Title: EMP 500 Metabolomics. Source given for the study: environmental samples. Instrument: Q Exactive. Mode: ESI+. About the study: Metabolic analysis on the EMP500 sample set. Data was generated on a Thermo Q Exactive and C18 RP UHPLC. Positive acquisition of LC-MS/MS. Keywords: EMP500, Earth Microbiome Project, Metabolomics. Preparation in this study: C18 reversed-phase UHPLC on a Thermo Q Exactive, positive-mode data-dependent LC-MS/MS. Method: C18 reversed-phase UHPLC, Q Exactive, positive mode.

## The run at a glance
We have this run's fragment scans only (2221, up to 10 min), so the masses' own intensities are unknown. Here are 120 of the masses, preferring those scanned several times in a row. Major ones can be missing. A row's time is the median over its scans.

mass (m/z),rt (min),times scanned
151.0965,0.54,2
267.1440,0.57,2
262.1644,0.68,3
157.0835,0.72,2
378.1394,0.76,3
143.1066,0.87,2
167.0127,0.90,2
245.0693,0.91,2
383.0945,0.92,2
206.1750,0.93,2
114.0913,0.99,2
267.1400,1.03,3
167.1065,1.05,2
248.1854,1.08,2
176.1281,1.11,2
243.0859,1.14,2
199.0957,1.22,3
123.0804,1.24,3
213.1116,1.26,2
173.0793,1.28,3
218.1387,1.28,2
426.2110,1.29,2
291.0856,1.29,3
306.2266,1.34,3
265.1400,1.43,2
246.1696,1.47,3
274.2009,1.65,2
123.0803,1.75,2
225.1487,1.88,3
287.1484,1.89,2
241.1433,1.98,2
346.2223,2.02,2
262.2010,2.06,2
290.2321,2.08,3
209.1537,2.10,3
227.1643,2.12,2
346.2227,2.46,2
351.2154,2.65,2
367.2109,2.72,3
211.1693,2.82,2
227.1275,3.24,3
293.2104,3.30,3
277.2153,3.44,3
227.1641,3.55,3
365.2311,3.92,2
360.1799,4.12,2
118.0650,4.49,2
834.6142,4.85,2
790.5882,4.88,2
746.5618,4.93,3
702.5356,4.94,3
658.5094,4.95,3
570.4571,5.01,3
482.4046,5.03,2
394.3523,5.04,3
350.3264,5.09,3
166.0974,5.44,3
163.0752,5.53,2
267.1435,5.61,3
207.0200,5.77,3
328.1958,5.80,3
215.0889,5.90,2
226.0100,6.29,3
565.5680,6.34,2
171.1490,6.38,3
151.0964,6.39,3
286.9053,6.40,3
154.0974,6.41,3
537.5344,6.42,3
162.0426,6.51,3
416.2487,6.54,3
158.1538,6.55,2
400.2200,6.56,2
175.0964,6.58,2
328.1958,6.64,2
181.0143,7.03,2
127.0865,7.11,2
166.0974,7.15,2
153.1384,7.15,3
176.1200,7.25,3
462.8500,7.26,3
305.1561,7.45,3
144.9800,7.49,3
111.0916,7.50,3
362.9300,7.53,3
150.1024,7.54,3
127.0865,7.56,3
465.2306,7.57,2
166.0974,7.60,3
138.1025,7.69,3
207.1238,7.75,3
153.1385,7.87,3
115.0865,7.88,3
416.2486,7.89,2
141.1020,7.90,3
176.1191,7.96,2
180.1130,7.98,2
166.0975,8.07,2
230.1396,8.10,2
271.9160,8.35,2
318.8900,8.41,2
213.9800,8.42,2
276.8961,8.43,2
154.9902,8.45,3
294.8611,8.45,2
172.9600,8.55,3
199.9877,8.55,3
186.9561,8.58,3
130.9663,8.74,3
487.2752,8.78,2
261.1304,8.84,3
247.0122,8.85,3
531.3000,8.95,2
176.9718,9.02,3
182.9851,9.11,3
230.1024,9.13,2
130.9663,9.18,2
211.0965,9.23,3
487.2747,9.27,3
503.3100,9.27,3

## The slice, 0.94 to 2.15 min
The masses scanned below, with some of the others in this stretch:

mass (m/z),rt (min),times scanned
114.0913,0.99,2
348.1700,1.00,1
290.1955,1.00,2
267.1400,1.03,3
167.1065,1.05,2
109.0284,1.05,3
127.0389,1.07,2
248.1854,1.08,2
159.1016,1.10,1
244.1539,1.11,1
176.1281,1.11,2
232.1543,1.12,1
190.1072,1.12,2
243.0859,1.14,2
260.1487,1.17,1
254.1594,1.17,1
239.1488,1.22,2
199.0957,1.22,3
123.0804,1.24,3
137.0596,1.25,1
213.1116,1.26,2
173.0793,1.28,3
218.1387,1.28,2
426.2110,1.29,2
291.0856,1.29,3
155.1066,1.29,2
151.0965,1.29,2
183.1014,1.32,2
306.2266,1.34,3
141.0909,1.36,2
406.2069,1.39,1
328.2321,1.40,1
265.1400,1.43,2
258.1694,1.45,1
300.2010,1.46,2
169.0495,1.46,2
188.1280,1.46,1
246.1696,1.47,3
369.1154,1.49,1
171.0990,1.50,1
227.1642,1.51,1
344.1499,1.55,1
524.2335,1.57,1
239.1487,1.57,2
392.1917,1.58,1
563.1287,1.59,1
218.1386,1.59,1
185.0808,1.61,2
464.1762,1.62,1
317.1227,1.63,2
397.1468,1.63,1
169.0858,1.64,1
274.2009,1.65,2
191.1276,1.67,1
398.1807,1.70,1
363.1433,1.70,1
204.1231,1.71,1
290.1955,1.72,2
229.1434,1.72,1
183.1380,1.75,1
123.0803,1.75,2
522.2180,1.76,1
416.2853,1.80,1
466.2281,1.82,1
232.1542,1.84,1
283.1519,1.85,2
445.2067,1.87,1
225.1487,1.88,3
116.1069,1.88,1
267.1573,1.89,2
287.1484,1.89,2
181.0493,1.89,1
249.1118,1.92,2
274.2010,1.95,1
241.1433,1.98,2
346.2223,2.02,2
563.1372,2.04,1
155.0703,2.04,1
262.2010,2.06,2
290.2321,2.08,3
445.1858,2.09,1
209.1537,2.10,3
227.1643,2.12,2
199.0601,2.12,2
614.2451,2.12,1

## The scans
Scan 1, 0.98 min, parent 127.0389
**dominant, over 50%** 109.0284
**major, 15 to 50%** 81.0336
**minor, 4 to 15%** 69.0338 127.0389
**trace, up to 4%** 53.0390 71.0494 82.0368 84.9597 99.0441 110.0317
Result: Ion formula C6H7O3+; adduct and structure open.
Assigned peaks:
- 127.0389: C6H7O3+ precursor
- 109.0284: C6H5O2+ loss of H2O
- 81.0336: C5H5O+ loss of CH2O2
- 69.0338: C4H5O+ loss of C2H2O2

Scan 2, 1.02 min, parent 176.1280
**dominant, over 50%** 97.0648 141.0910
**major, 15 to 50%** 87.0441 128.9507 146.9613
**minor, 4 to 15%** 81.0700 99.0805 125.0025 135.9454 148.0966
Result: Likely formula C8H14O3 ([M+NH4]+, ion C8H18NO3+).
Assigned peaks:
- 141.0910: C8H13O2+ loss of H2O + NH3
- 99.0805: C6H11O+ loss of C2H7NO2
- 97.0648: C6H9O+
- 87.0441: C4H7O2+ loss of C4H11NO
- 81.0700: C6H9+
Structure candidates for C8H14O3 [M+NH4]+, most likely first:
- 5-ethyl-5-[(1R)-1-hydroxyethyl]oxolan-2-one, CCC1(C(C)O)CCC(=O)O1: 5%
- 4-ethyl-5-oxohexanoic acid, CCC(CCC(=O)O)C(C)=O: 5%
- 6-(1-hydroxyethyl)-5-methyloxan-2-one, CC(O)C1OC(=O)CCC1C: 4%
- none of these: 86%

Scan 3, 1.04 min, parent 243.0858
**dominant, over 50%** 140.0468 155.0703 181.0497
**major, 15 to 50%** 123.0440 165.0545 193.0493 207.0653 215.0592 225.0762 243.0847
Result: Likely formula C11H14O6 ([M+H]+, ion C11H15O6+). Likely class: Organooxygen compounds.
Assigned peaks:
- 243.0847: C11H15O6+ precursor
- 225.0762: C11H13O5+ loss of H2O
- 207.0653: C11H11O4+ loss of 2 H2O
- 193.0493: C10H9O4+
- 181.0497: C9H9O4+ loss of C2H6O2
- 165.0545: C9H9O3+ loss of C2H6O3
- 155.0703: C8H11O3+ loss of C3H4O3
- 140.0468: C7H8O3+•
- 123.0440: C7H7O2+
Structure candidates for C11H14O6 [M+H]+, most likely first:
- 2,3-dihydroxy-1-(4-hydroxy-3,5-dimethoxyphenyl)propan-1-one, COc1cc(C(=O)C(O)CO)cc(OC)c1O: 48%
- methyl 2-hydroxy-2-(4-hydroxy-3,5-dimethoxyphenyl)acetate, COC(=O)C(O)c1cc(OC)c(O)c(OC)c1: 4%
- none of these: 48%

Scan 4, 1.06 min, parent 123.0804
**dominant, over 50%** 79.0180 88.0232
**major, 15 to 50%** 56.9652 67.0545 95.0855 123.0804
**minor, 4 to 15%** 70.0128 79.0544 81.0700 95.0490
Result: Likely formula C8H10O ([M+H]+, ion C8H11O+).
Assigned peaks:
- 123.0804: C8H11O+ precursor
- 95.0855: C7H11+ loss of CO
- 95.0490: C6H7O+ loss of C2H4
- 81.0700: C6H9+ loss of C2H2O
- 79.0544: C6H7+ loss of C2H4O
- 79.0180: C5H3O+ loss of C3H8
- 67.0545: C5H7+ loss of C3H4O

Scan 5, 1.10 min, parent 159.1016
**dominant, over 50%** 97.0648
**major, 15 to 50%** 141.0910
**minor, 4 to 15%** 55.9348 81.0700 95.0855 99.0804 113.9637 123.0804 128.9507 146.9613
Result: Appears at about the same time as scan 2, and the two masses fit one molecule, C8H14O3, as [M+NH4]+ there and [M+H]+ here. That would make the ion C8H15O3+.
Assigned peaks:
- 141.0910: C8H13O2+ loss of H2O
- 123.0804: C8H11O+ loss of 2 H2O
- 99.0804: C6H11O+ loss of C2H4O2
- 97.0648: C6H9O+ loss of C2H6O2
- 95.0855: C7H11+ loss of CH2O2 + H2O
- 81.0700: C6H9+ loss of C2H6O3

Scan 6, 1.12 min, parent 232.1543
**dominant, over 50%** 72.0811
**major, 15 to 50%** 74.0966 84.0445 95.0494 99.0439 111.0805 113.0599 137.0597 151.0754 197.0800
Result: Ion formula C11H22NO4+; adduct and structure open.
Assigned peaks:
- 151.0754: C9H11O2+
- 137.0597: C8H9O2+
- 113.0599: C6H9O2+
- 111.0805: C7H11O+
- 99.0439: C5H7O2+
- 95.0494: C6H7O+
- 84.0445: C4H6NO+
- 74.0966: C4H12N+
- 72.0811: C4H10N+

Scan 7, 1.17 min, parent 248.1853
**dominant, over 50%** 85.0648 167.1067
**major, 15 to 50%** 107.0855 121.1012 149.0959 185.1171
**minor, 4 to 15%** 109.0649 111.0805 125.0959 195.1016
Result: Likely formula C12H22O4 ([M+NH4]+, ion C12H26NO4+).
Assigned peaks:
- 185.1171: C10H17O3+
- 167.1067: C10H15O2+
- 149.0959: C10H13O+
- 125.0959: C8H13O+
- 121.1012: C9H13+
- 111.0805: C7H11O+
- 109.0649: C7H9O+
- 107.0855: C8H11+
- 85.0648: C5H9O+

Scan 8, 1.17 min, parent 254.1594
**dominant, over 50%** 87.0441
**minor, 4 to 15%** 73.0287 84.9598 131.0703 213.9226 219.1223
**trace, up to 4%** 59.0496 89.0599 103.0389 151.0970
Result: Likely formula C10H20O6 ([M+NH4]+, ion C10H24NO6+).
Assigned peaks:
- 219.1223: C10H19O5+ loss of H2O + NH3
- 131.0703: C6H11O3+
- 87.0441: C4H7O2+
- 73.0287: C3H5O2+
Structure candidates for C10H20O6 [M+NH4]+, most likely first:
- O=CCOCCOCCOCCOCCO: 7%
- 2-[2-[2-(2-hydroxyethoxy)ethoxy]ethoxy]ethyl acetate, CC(=O)OCCOCCOCCOCCO (in silico): 3%
- none of these: 90%

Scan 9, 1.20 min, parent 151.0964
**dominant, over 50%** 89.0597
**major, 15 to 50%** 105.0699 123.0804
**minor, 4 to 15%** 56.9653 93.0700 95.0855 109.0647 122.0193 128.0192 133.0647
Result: [M+H]+ of C6H14O4; best candidate, uncertain: Triethylene glycol, OCCOCCOCCO.

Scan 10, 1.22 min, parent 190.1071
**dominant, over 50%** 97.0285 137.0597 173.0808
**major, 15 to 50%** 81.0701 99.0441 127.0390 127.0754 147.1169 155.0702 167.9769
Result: Likely formula C8H12O4 ([M+NH4]+, ion C8H16NO4+).
Assigned peaks:
- 173.0808: C8H13O4+ loss of NH3
- 155.0702: C8H11O3+ loss of H2O + NH3
- 137.0597: C8H9O2+ loss of 2 H2O + NH3
- 127.0754: C7H11O2+ loss of CH5NO2
- 127.0390: C6H7O3+
- 99.0441: C5H7O2+ loss of C3H9NO2
- 97.0285: C5H5O2+
- 81.0701: C6H9+

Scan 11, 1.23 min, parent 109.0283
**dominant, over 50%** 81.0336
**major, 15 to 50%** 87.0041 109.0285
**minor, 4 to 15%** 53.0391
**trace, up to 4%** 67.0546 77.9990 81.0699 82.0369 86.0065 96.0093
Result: Ion formula C6H5O2+; adduct and structure open.
Assigned peaks:
- 109.0285: C6H5O2+ precursor
- 81.0336: C5H5O+ loss of CO
- 53.0391: C4H5+ loss of C2O2
Structure candidates, most likely first:
- 1,4-benzoquinone, O=C1C=CC(=O)C=C1 as [M+H]+: 27%
- 5-Hydroxymethyl-2-furancarboxaldehyde, O=Cc1ccc(CO)o1 as [M+H-H2O]+: 10%
- 1,2-Benzoquinone, O=C1C=CC=CC1=O as [M+H]+: 6%
- none of these: 57%

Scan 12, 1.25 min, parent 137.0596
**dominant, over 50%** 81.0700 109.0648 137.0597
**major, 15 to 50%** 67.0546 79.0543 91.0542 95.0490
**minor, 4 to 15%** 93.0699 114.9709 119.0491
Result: Ion formula C8H9O2+; adduct and structure open. May be an in-source fragment.
Assigned peaks:
- 137.0597: C8H9O2+ precursor
- 119.0491: C8H7O+ loss of H2O
- 109.0648: C7H9O+ loss of CO
- 95.0490: C6H7O+ loss of C2H2O
- 93.0699: C7H9+ loss of CO2
- 91.0542: C7H7+ loss of CH2O2
- 81.0700: C6H9+ loss of C2O2
- 79.0543: C6H7+ loss of C2H2O2
- 67.0546: C5H7+ loss of C3H2O2

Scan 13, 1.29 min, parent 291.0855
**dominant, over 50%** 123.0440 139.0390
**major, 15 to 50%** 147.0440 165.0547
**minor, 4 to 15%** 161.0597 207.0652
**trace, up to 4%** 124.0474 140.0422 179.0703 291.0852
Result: Neutral formula C15H14O6 ([M+H]+); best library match epicatechin, SMILES Oc1cc(O)c2c(c1)OC(c1ccc(O)c(O)c1)C(O)C2. Alternative with the same formula: 3`,4,4`,5,7-Pentahydroxyflavan (Oc1cc(O)c2c(c1)OC(c1ccc(O)c(O)c1)CC2O). Belongs to Phenylpropanoids and polyketides > Flavonoids.
Assigned peaks:
- 291.0852: C15H15O6+ precursor
- 207.0652: C11H11O4+ loss of C4H4O2
- 179.0703: C10H11O3+
- 165.0547: C9H9O3+
- 161.0597: C10H9O2+
- 147.0440: C9H7O2+
- 139.0390: C7H7O3+
- 123.0440: C7H7O2+

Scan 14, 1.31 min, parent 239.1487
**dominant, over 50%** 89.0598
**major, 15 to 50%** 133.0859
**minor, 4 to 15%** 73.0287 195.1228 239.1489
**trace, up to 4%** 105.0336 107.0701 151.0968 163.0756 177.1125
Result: Ion formula C10H23O6+; adduct and structure open. Likely class: Organooxygen compounds. May be an in-source fragment.
Assigned peaks:
- 239.1489: C10H23O6+ precursor
- 195.1228: C8H19O5+ loss of C2H4O
- 133.0859: C6H13O3+
- 89.0598: C4H9O2+
- 73.0287: C3H5O2+

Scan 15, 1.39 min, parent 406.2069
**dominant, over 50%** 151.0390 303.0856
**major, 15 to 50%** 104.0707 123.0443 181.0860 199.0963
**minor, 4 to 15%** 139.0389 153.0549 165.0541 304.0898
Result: By mass alone: 153.0549 C8H9O3+, 123.0443 C7H7O2+, 104.0707 C4H10NO2+.

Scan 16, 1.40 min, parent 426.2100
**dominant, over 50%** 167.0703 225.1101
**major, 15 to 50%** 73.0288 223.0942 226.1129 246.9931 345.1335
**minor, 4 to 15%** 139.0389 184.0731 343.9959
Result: Likely formula C21H28O8 ([M+NH4]+, ion C21H32NO8+).
Assigned peaks:
- 345.1335: C19H21O6+
- 167.0703: C9H11O3+
- 139.0389: C7H7O3+
- 73.0288: C3H5O2+

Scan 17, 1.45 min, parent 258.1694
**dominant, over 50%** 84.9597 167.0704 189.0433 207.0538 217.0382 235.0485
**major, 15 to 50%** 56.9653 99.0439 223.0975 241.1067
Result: Tentative composition C13H24NO4+. A better scan would help confirm this.

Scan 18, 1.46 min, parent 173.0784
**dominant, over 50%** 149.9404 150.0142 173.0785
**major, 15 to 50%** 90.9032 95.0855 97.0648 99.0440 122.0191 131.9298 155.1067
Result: This mass peaks at the same time as that of scan 9, and the two masses fit one molecule, C6H14O4, as [M+H]+ there and [M+Na]+ here. The ion is then C6H14NaO4+.

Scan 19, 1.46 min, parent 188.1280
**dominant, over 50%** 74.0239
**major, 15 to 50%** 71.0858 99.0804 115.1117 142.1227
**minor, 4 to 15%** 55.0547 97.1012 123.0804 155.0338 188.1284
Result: Likely 2-amino-4-oxononanoic acid, CCCCCC(=O)CC(N)C(=O)O (C9H17NO3, [M+H]+). Likely class: Carboxylic acids and derivatives.
Assigned peaks:
- 188.1284: C9H18NO3+ precursor
- 142.1227: C8H16NO+ loss of CH2O2
- 123.0804: C8H11O+
- 115.1117: C7H15O+ loss of C2H3NO2
- 99.0804: C6H11O+ loss of C3H7NO2
- 97.1012: C7H13+ loss of C2H5NO3
- 74.0239: C2H4NO2+
- 71.0858: C5H11+
- 55.0547: C4H7+
Structure candidates for C9H17NO3 [M+H]+, most likely first:
- 2-amino-4-oxononanoic acid, CCCCCC(=O)CC(N)C(=O)O: 70%
- none of these: 30%

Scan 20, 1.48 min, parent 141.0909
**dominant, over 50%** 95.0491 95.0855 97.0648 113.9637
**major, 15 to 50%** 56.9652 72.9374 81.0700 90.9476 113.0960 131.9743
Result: Likely formula C8H12O2 ([M+H]+, ion C8H13O2+).
Assigned peaks:
- 113.0960: C7H13O+ loss of CO
- 97.0648: C6H9O+ loss of C2H4O
- 95.0855: C7H11+ loss of CH2O2
- 95.0491: C6H7O+ loss of C2H6O
- 81.0700: C6H9+ loss of C2H4O2

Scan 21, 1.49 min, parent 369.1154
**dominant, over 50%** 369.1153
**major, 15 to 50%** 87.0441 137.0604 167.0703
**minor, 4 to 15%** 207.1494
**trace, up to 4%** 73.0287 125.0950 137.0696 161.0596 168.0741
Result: Tentative composition C15H22NaO9+.
Assigned peaks:
- 369.1153: C15H22NaO9+ precursor
- 167.0703: C9H11O3+
- 161.0596: C10H9O2+
- 137.0604: C8H9O2+
- 87.0441: C4H7O2+
- 73.0287: C3H5O2+
Structure candidates for C15H22O9 [M+Na]+, most likely first:
- aucubin, OCC1=CC(O)C2C=COC(OC3OC(CO)C(O)C(O)C3O)C12: 43%
- none of these: 57%

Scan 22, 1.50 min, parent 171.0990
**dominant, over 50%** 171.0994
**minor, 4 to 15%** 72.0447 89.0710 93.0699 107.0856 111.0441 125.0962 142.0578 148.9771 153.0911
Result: Ion formula C7H16NaO3+; adduct and structure open. This ion alone may not settle the call.

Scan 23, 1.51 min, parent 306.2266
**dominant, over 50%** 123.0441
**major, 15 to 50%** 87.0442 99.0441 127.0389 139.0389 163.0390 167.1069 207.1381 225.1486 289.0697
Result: Tentative composition C15H32NO5+. A better scan would help confirm this.
Assigned peaks:
- 225.1486: C13H21O3+
- 207.1381: C13H19O2+
- 167.1069: C10H15O2+
- 139.0389: C7H7O3+
- 127.0389: C6H7O3+
- 123.0441: C7H7O2+
- 99.0441: C5H7O2+
- 87.0442: C4H7O2+

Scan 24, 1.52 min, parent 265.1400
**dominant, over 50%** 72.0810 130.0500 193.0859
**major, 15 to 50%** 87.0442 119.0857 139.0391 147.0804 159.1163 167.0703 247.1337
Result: By mass alone: 130.0500 C5H8NO3+, 87.0442 C4H7O2+, 72.0810 C4H10N+.

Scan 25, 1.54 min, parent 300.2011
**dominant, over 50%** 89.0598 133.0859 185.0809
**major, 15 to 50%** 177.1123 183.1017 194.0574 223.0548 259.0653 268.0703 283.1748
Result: [M+NH4]+ of C12H26O7; best candidate, uncertain: Hexaethylene glycol, OCCOCCOCCOCCOCCOCCO.

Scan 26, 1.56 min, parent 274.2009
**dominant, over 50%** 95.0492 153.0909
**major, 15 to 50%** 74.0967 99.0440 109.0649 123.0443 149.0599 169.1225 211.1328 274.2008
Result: Tentative composition C14H28NO4+. A better scan would help confirm this.
Assigned peaks:
- 274.2008: C14H28NO4+ precursor
- 211.1328: C12H19O3+
- 169.1225: C10H17O2+
- 149.0599: C9H9O2+
- 123.0443: C7H7O2+
- 109.0649: C7H9O+
- 99.0440: C5H7O2+
- 95.0492: C6H7O+
- 74.0967: C4H12N+

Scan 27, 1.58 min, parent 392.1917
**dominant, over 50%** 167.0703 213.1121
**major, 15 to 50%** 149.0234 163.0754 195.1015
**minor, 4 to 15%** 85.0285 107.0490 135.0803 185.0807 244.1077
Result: [M+NH4]+ of C17H26O9; a weak lead is Dihydrosyringin, COc1cc(CCCO)cc(OC)c1OC1OC(CO)C(O)C(O)C1O or something close to it. Likely class: Organooxygen compounds.
Assigned peaks:
- 213.1121: C11H17O4+
- 195.1015: C11H15O3+
- 185.0807: C9H13O4+
- 167.0703: C9H11O3+
- 163.0754: C10H11O2+
- 149.0234: C8H5O3+
- 135.0803: C9H11O+
- 107.0490: C7H7O+
- 85.0285: C4H5O2+

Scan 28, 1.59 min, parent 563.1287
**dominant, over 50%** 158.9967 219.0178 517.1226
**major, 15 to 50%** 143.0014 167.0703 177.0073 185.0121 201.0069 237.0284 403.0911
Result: Losses from the precursor: CH2O2 to 517.1226.

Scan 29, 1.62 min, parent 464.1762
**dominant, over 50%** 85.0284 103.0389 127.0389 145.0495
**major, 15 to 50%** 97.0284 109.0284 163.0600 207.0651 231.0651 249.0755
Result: [M+NH4]+ of C19H26O12; a weak lead is COc1cc(OC2OC(COC(=O)CC(C)(O)CC(=O)O)C(O)C(O)C2O)ccc1O or something close to it.
Assigned peaks:
- 249.0755: C13H13O5+
- 231.0651: C13H11O4+
- 207.0651: C11H11O4+
- 163.0600: C6H11O5+
- 145.0495: C6H9O4+
- 127.0389: C6H7O3+
- 109.0284: C6H5O2+
- 103.0389: C4H7O3+
- 97.0284: C5H5O2+
- 85.0284: C4H5O2+
Structure candidates for C19H26O12 [M+NH4]+, most likely first:
- COc1cc(OC2OC(COC(=O)CC(C)(O)CC(=O)O)C(O)C(O)C2O)ccc1O: 28%
- none of these: 72%

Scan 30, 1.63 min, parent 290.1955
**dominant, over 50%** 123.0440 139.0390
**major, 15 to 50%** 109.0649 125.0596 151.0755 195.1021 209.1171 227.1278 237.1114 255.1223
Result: Likely formula C14H24O5 ([M+NH4]+, ion C14H28NO5+). A better scan would help confirm this.
Assigned peaks:
- 227.1278: C12H19O4+
- 209.1171: C12H17O3+
- 195.1021: C11H15O3+
- 151.0755: C9H11O2+
- 139.0390: C7H7O3+
- 125.0596: C7H9O2+
- 123.0440: C7H7O2+
- 109.0649: C7H9O+

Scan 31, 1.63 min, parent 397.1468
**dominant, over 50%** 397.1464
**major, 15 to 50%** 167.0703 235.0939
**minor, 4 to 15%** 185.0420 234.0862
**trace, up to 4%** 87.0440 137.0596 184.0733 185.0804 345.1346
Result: Elutes with scan 27, and together they fit one molecule, C17H26O9, as [M+NH4]+ there and [M+Na]+ here. [M+Na]+ of C17H26O9; a weak lead is Dihydrosyringin, COc1cc(CCCO)cc(OC)c1OC1OC(CO)C(O)C(O)C1O or something close to it.
Assigned peaks:
- 397.1464: C17H26NaO9+ precursor
- 235.0939: C11H16NaO4+
- 234.0862: C11H15NaO4+•
- 185.0804: C9H13O4+
- 185.0420: C6H10NaO5+
- 167.0703: C9H11O3+
- 137.0596: C8H9O2+
- 87.0440: C4H7O2+
Structure candidates for C17H26O9 [M+Na]+, most likely first:
- Dihydrosyringin, COc1cc(CCCO)cc(OC)c1OC1OC(CO)C(O)C(O)C1O: 41%
- none of these: 59%

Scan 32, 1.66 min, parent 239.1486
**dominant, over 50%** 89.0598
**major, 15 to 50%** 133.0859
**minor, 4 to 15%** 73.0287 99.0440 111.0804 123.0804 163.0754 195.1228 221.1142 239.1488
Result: Likely pentaethylene glycol, OCCOCCOCCOCCOCCO (C10H22O6, [M+H]+).
Assigned peaks:
- 239.1488: C10H23O6+ precursor
- 195.1228: C8H19O5+ loss of C2H4O
- 133.0859: C6H13O3+
- 123.0804: C8H11O+
- 111.0804: C7H11O+
- 99.0440: C5H7O2+
- 89.0598: C4H9O2+
- 73.0287: C3H5O2+
Structure candidates for C10H22O6 [M+H]+, most likely first:
- pentaethylene glycol, OCCOCCOCCOCCOCCO: 81%
- none of these: 19%

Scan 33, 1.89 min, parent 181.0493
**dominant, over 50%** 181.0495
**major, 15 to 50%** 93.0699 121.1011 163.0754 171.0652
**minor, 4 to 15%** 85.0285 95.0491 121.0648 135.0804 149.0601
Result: Ion formula C9H9O4+; adduct and structure open. May be an in-source fragment.

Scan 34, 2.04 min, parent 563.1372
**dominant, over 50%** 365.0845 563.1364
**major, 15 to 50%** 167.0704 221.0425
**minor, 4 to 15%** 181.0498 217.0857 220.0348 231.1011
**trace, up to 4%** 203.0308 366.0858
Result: [M+Na]+ of C24H28O14; a weak lead is COc1cc(C(=O)OCC2OC(Oc3c(OC)cc(C(=O)O)cc3OC)C(O)C(O)C2O)cc(OC)c1O or something close to it. Likely class: Tannins.
Assigned peaks:
- 563.1364: C24H28NaO14+ precursor
- 365.0845: C15H18NaO9+
- 231.1011: C14H15O3+
- 221.0425: C9H10NaO5+
- 220.0348: C9H9NaO5+•
- 217.0857: C13H13O3+
- 203.0308: C9H8NaO4+
- 181.0498: C9H9O4+
- 167.0704: C9H11O3+

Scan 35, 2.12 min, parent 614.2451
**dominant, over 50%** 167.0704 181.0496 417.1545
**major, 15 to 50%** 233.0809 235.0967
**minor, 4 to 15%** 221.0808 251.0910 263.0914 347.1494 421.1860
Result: [M+NH4]+ of C28H36O14; a weak lead is COc1cc(C(=O)C2COC(c3cc(OC)c(OC4OC(CO)C(O)C(O)C4O)c(OC)c3)C2CO)cc(OC)c1O or something close to it. Likely class: Lignan glycosides.
Assigned peaks:
- 421.1860: C22H29O8+
- 417.1545: C22H25O8+
- 347.1494: C19H23O6+
- 263.0914: C14H15O5+
- 251.0910: C13H15O5+
- 235.0967: C13H15O4+
- 233.0809: C13H13O4+
- 221.0808: C12H13O4+
- 181.0496: C9H9O4+
- 167.0704: C9H11O3+

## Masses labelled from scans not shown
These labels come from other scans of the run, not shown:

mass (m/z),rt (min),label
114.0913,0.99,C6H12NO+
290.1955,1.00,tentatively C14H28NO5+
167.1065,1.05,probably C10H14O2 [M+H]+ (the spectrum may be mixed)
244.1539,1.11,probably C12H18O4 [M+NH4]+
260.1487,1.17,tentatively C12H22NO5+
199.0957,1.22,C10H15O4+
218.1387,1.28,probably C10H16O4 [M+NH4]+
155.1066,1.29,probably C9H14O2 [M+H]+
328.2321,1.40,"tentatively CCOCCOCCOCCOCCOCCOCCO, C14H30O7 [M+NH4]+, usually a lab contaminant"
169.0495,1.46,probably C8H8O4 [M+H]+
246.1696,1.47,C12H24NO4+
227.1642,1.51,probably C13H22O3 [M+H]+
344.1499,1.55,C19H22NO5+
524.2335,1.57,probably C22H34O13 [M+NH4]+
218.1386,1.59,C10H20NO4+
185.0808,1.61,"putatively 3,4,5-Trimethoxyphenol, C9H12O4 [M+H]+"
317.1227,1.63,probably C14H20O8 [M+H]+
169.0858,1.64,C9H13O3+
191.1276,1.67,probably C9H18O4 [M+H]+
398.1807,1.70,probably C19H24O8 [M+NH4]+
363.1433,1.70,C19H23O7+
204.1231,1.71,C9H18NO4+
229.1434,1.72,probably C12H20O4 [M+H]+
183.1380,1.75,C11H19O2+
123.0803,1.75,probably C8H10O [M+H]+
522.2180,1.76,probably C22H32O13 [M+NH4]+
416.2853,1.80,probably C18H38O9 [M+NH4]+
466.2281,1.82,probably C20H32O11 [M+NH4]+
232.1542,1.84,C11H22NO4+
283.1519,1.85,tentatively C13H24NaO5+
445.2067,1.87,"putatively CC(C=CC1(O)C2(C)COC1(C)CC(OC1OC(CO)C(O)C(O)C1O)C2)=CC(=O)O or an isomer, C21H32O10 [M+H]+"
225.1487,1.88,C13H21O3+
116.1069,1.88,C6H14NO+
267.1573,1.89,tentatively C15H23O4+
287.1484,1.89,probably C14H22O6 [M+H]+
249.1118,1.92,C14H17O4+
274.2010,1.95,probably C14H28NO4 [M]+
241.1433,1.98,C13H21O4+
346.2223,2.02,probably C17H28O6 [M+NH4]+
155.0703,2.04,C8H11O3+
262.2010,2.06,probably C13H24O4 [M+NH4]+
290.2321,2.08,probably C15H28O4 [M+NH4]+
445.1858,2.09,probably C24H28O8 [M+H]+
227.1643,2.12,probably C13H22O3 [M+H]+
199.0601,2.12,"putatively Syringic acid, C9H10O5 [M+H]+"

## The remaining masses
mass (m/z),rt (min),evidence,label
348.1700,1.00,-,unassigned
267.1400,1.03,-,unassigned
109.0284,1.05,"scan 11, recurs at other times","C6H5O2+ (perhaps background, or a peak's tail)"
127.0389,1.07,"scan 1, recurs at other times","C6H7O3+ (perhaps background, or a peak's tail)"
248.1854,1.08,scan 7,probably C12H22O4 [M+NH4]+
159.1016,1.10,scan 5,probably C8H14O3 [M+H]+
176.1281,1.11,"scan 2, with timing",probably [M+NH4]+ of the molecule that gives 159.1016 (C8H14O3)
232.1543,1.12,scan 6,C11H22NO4+
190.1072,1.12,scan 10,probably C8H12O4 [M+NH4]+
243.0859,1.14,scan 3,probably C11H14O6 [M+H]+
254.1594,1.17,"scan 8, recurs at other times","probably C10H20O6 [M+NH4]+ (perhaps background, or a peak's tail)"
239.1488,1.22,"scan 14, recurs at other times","C10H23O6+ (perhaps background, or a peak's tail)"
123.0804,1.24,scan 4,probably C8H10O [M+H]+
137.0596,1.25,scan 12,C8H9O2+
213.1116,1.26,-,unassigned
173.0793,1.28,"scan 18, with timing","probably [M+Na]+ of the molecule that gives 151.0965 (tentatively Triethylene glycol), usually a lab contaminant"
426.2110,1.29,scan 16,probably C21H28O8 [M+NH4]+
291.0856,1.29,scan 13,"putatively epicatechin or an isomer, C15H14O6 [M+H]+"
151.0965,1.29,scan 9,"tentatively Triethylene glycol, C6H14O4 [M+H]+, usually a lab contaminant"
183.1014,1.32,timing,probably [M+H-H2O]+ of the molecule that gives 218.1387 (C10H16O4)
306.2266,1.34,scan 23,tentatively C15H32NO5+
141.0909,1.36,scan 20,probably C8H12O2 [M+H]+
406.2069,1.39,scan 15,unassigned
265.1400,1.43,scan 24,unassigned
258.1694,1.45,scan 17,tentatively C13H24NO4+
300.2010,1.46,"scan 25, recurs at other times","tentatively Hexaethylene glycol, C12H26O7 [M+NH4]+, usually a lab contaminant (perhaps background, or a peak's tail)"
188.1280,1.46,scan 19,"likely 2-amino-4-oxononanoic acid, C9H17NO3 [M+H]+"
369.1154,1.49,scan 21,tentatively C15H22NaO9+
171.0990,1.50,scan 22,probably C7H16NaO3+
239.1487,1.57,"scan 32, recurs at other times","likely pentaethylene glycol, C10H22O6 [M+H]+, usually a lab contaminant (perhaps background, or a peak's tail)"
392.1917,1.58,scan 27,"tentatively Dihydrosyringin or an isomer, C17H26O9 [M+NH4]+"
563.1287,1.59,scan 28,unassigned
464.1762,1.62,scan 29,"tentatively COc1cc(OC2OC(COC(=O)CC(C)(O)CC(=O)O)C(O)C(O)C2O)ccc1O or an isomer, C19H26O12 [M+NH4]+"
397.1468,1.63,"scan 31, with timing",probably [M+Na]+ of the molecule that gives 392.1917 (tentatively Dihydrosyringin or an isomer)
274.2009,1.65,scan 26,tentatively C14H28NO4+
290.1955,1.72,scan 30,probably C14H24O5 [M+NH4]+
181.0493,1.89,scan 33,probably C9H9O4+
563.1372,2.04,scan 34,"tentatively COc1cc(C(=O)OCC2OC(Oc3c(OC)cc(C(=O)O)cc3OC)C(O)C(O)C2O)cc(OC)c1O or an isomer, C24H28O14 [M+Na]+"
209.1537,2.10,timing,probably [M+H-H2O]+ of the molecule that gives 227.1643 (C13H22O3)
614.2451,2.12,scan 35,"tentatively COc1cc(C(=O)C2COC(c3cc(OC)c(OC4OC(CO)C(O)C(O)C4O)c(OC)c3)C2CO)cc(OC)c1O or an isomer, C28H36O14 [M+NH4]+"

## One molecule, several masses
- At 1.10 min, 2 masses probably come from one molecule, C8H14O3: 159.1016 [M+H]+ and 176.1281 [M+NH4]+.
- At 1.28 min, 2 masses probably come from one molecule, C10H16O4: 218.1387 [M+NH4]+ and 183.1014 [M+H-H2O]+.
- At 1.29 min, 2 masses probably come from one molecule, tentatively Triethylene glycol (C6H14O4), usually a lab contaminant: 151.0965 [M+H]+ and 173.0793 [M+Na]+.
- At 1.58 min, 2 masses probably come from one molecule, tentatively Dihydrosyringin or an isomer (C17H26O9): 392.1917 [M+NH4]+ and 397.1468 [M+Na]+.
- At 2.12 min, 2 masses probably come from one molecule, C13H22O3: 227.1643 [M+H]+ and 209.1537 [M+H-H2O]+.